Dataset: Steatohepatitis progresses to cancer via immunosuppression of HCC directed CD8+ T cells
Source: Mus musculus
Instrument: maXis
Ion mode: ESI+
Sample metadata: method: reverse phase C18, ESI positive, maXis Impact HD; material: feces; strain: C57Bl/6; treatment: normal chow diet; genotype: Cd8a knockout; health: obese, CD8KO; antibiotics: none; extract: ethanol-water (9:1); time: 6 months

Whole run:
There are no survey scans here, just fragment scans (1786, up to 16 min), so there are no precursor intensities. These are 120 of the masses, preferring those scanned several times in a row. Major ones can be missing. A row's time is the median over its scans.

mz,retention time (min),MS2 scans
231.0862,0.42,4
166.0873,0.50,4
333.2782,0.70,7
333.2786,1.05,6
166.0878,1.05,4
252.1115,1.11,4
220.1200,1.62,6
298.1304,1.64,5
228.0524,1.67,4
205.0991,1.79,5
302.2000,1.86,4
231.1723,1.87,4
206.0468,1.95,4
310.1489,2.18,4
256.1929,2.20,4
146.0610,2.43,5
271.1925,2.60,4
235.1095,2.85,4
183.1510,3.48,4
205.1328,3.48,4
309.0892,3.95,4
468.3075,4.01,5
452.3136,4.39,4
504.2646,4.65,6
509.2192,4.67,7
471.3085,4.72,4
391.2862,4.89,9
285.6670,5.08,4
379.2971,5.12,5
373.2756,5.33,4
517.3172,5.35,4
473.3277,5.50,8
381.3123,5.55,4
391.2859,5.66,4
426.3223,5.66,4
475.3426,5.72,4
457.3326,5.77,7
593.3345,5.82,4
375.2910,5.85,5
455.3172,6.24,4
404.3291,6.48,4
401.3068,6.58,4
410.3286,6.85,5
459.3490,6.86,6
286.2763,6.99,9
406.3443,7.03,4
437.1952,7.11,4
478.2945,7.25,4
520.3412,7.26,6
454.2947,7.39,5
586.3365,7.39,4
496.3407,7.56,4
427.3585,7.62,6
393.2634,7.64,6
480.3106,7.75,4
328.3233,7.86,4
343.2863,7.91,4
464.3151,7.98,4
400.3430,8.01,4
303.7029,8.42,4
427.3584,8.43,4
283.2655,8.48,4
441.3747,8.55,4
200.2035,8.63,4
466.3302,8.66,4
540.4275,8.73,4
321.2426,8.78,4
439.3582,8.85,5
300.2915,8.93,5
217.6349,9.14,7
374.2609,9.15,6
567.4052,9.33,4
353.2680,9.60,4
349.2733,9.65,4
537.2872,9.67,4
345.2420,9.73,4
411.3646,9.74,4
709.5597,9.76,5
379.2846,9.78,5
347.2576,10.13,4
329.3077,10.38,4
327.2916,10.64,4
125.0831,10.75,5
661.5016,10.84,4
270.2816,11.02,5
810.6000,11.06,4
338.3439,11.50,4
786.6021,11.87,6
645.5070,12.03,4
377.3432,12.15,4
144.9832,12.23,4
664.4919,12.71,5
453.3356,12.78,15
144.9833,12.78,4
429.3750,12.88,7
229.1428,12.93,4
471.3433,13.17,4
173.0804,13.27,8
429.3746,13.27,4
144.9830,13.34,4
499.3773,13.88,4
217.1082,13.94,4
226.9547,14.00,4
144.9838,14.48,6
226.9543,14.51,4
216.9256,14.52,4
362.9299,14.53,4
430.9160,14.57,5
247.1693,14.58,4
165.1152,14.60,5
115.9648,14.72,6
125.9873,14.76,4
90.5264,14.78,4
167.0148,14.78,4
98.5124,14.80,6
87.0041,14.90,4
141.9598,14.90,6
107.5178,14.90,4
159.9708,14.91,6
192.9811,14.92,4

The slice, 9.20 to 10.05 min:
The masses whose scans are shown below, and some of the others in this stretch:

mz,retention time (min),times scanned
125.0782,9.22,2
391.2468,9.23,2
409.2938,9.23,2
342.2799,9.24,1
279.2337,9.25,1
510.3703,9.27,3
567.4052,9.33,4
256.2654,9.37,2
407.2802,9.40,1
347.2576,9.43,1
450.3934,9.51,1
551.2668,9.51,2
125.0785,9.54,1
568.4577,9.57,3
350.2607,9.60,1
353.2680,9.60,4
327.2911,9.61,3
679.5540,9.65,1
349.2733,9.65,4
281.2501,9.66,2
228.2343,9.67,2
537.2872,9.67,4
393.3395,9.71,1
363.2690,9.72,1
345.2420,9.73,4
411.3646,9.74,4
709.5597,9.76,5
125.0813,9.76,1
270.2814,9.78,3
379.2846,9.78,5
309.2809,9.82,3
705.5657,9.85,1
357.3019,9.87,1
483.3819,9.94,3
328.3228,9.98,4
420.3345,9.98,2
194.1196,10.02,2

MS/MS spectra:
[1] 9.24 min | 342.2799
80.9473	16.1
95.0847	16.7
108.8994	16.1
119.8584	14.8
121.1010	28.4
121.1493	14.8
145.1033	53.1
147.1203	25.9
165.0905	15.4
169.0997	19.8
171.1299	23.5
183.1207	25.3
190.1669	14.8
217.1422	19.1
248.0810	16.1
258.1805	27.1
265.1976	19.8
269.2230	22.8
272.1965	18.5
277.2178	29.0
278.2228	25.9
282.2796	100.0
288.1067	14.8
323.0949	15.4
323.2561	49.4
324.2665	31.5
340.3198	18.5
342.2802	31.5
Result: Best ion formula, uncertain: C23H36NO+. This scan alone may not settle the call. Some main peaks are unassigned, so the spectrum may be mixed.

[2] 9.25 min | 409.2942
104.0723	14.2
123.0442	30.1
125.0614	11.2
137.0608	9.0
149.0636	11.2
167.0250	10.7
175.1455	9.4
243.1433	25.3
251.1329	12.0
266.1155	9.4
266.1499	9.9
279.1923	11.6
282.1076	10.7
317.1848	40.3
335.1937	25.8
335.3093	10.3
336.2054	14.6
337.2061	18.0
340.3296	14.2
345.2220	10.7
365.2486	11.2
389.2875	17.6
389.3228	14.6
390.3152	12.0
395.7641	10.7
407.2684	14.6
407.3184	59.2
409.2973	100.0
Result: Neutral losses: HF to 389.2875. Fragments with one fitting formula: 125.0614 C7H9O2+, 104.0723 C4H10NO2+.

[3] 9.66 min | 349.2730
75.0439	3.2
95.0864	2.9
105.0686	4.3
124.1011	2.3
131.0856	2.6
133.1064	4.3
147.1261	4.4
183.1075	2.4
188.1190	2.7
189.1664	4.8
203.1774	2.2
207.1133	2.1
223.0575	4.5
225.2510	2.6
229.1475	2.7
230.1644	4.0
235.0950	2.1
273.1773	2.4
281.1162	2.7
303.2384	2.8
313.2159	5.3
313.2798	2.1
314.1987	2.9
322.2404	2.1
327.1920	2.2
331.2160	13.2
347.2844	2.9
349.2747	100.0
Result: Best ion formula, uncertain: C20H38NaO3+. This ion alone may not settle the call.

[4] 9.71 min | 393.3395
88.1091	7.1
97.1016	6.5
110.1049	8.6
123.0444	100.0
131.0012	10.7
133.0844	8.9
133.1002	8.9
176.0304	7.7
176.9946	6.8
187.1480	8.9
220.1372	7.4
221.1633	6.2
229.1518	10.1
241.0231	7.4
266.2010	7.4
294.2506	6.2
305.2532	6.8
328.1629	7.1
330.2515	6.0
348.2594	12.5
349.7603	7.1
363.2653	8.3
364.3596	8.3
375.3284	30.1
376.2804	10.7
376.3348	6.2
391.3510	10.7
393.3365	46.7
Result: Best ion formula, uncertain: C25H45O3+. This scan alone may not settle the call.
Peak assignments:
393.3365 precursor
375.3284 C25H43O2+ (H2O lost)
187.1480 C14H19+
133.1002 C10H13+
123.0444 C7H7O2+
97.1016 C7H13+

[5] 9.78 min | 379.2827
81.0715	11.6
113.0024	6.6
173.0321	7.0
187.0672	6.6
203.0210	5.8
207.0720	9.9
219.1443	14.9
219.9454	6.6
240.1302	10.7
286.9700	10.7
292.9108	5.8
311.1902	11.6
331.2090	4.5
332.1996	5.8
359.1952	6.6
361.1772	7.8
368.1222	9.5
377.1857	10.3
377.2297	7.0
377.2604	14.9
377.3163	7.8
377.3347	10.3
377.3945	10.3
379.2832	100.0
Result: Best ion formula, uncertain: C23H39O4+. This scan alone may not settle the call.

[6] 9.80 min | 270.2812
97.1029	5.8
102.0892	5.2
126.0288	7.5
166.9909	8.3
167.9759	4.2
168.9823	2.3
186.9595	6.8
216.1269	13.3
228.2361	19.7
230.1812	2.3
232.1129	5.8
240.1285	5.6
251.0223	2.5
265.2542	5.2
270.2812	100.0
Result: Ion formula C17H36NO+; adduct and structure open. This scan alone may not settle the call.

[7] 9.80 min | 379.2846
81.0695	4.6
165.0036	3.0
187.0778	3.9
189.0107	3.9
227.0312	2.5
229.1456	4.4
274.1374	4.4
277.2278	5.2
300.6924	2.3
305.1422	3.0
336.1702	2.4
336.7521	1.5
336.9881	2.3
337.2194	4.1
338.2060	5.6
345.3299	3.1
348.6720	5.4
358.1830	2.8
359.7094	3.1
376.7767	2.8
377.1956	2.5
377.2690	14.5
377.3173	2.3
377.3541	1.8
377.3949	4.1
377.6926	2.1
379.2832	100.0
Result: Best ion formula, uncertain: C21H40NaO4+. This scan alone may not settle the call.

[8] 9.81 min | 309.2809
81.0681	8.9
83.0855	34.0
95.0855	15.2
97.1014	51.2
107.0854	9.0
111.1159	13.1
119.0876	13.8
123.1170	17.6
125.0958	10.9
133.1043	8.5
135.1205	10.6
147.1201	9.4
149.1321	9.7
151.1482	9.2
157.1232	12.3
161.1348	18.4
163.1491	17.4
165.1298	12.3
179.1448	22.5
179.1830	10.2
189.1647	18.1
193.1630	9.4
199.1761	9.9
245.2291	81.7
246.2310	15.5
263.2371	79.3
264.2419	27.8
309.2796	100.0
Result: Ion formula C20H37O2+; adduct and structure open. Likely class: Fatty Acyls.
Peak assignments:
309.2796 precursor
263.2371 C18H31O+ (C2H6O lost)
179.1448 C12H19O+ (C8H18O lost)
163.1491 C12H19+ (C8H18O2 lost)
157.1232 C9H17O2+ (C11H20 lost)
151.1482 C11H19+ (C9H18O2 lost)
149.1321 C11H17+ (C9H20O2 lost)
125.0958 C8H13O+ (C12H24O lost)
123.1170 C9H15+ (C11H22O2 lost)
111.1159 C8H15+ (C12H22O2 lost)
107.0854 C8H11+
97.1014 C7H13+
95.0855 C7H11+
83.0855 C6H11+
81.0681 C6H9+

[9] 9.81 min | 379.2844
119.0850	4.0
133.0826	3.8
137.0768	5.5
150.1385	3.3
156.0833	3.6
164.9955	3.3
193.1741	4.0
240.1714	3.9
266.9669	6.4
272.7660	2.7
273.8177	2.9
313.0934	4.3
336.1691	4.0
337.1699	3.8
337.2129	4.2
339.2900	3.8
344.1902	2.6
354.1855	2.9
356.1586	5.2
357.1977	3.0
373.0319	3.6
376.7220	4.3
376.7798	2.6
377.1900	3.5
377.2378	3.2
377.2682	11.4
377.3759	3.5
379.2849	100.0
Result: Best ion formula, uncertain: C23H39O4+. This scan alone may not settle the call.

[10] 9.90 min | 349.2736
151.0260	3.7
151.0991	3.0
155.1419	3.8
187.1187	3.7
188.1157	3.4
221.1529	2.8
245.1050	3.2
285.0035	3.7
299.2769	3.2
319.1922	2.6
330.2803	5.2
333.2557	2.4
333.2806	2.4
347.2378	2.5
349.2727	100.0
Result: Best ion formula, uncertain: C22H37O3+. This scan alone may not settle the call.

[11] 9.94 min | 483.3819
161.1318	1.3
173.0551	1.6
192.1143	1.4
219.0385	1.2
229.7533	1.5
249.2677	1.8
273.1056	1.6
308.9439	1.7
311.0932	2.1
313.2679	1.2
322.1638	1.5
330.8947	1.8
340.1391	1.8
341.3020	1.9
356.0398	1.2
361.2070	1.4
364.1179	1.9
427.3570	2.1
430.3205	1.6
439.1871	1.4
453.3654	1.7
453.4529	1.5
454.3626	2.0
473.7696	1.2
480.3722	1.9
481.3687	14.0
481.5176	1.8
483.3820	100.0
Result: Ion formula C30H52NaO3+; adduct and structure open. This scan alone may not settle the call.

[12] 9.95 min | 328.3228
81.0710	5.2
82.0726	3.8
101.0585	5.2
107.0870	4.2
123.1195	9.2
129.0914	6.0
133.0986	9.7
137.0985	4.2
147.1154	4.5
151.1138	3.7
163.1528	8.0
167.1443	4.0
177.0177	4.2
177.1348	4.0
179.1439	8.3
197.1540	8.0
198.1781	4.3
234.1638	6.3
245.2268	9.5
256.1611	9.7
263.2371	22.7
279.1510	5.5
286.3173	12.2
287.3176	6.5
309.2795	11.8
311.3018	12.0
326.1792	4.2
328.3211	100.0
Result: Ion formula C20H42NO2+; adduct and structure open. This scan alone may not settle the call.

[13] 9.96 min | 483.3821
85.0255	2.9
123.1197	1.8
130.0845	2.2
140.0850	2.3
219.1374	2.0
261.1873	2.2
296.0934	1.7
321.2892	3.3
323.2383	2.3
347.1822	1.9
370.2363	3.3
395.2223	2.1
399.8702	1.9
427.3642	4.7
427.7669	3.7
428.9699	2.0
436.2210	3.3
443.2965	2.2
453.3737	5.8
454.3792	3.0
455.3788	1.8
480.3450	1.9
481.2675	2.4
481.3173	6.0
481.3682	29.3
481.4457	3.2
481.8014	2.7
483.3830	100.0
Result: Ion formula C30H52NaO3+; adduct and structure open. This scan alone may not settle the call.

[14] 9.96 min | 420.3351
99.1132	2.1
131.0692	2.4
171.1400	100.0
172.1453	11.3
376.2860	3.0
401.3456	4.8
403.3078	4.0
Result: Best ion formula, uncertain: C22H46NO6+. This scan alone may not settle the call. Some main peaks are unassigned, so the spectrum may be mixed.

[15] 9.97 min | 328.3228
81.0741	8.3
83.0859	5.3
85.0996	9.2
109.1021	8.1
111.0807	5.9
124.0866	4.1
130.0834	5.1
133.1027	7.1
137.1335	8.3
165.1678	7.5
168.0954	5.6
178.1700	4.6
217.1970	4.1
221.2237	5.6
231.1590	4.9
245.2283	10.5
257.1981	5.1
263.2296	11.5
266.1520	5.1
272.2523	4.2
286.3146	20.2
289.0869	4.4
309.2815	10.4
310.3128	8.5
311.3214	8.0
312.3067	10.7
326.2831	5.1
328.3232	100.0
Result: Best ion formula, uncertain: C20H42NO2+. This scan alone may not settle the call.

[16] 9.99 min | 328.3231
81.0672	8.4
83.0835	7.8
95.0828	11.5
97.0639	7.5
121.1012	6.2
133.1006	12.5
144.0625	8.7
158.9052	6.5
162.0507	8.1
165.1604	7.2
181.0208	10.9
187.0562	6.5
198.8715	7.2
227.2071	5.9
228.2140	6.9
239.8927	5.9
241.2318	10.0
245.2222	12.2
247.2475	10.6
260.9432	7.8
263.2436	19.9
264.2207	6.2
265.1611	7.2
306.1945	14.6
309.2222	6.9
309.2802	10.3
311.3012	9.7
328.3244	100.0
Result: Ion formula C20H42NO2+; adduct and structure open. This scan alone may not settle the call.

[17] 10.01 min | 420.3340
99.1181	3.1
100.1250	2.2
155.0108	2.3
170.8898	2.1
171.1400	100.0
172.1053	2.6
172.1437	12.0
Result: Best ion formula, uncertain: C22H46NO6+. This scan alone may not settle the call. Some main peaks are unassigned, so the spectrum may be mixed.

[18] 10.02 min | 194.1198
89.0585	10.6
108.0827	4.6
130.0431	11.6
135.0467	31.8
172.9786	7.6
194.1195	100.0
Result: Best ion formula, uncertain: C11H16NO2+. This scan alone may not settle the call.

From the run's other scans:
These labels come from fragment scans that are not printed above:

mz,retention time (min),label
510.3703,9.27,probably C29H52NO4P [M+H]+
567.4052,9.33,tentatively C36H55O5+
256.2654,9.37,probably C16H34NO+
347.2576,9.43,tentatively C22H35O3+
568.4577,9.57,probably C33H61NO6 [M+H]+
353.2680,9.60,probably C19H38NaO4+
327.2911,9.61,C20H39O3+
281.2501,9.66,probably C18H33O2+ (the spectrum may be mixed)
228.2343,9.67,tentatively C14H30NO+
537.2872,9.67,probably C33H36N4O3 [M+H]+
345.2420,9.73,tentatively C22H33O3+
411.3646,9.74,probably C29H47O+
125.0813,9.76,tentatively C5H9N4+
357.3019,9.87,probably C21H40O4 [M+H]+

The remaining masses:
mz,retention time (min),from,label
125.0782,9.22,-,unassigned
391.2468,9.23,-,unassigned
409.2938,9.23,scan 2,unassigned
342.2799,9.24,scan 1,tentatively C23H36NO+ (the spectrum may be mixed)
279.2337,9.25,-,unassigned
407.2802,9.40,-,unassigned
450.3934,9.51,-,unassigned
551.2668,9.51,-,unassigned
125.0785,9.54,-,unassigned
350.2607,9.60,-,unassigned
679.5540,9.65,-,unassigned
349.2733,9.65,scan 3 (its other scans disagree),tentatively C20H38NaO3+
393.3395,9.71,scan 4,tentatively C25H45O3+
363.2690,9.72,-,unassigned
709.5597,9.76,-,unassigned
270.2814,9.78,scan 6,probably C17H36NO+
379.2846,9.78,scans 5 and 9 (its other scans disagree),tentatively C23H39O4+
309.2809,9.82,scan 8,C20H37O2+
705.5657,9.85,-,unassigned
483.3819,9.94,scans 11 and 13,probably C30H52NaO3+
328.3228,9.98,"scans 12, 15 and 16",probably C20H42NO2+
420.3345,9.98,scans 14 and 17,tentatively C22H46NO6+ (the spectrum may be mixed)
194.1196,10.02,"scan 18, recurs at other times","tentatively C11H16NO2+ (perhaps background, or a peak's tail)"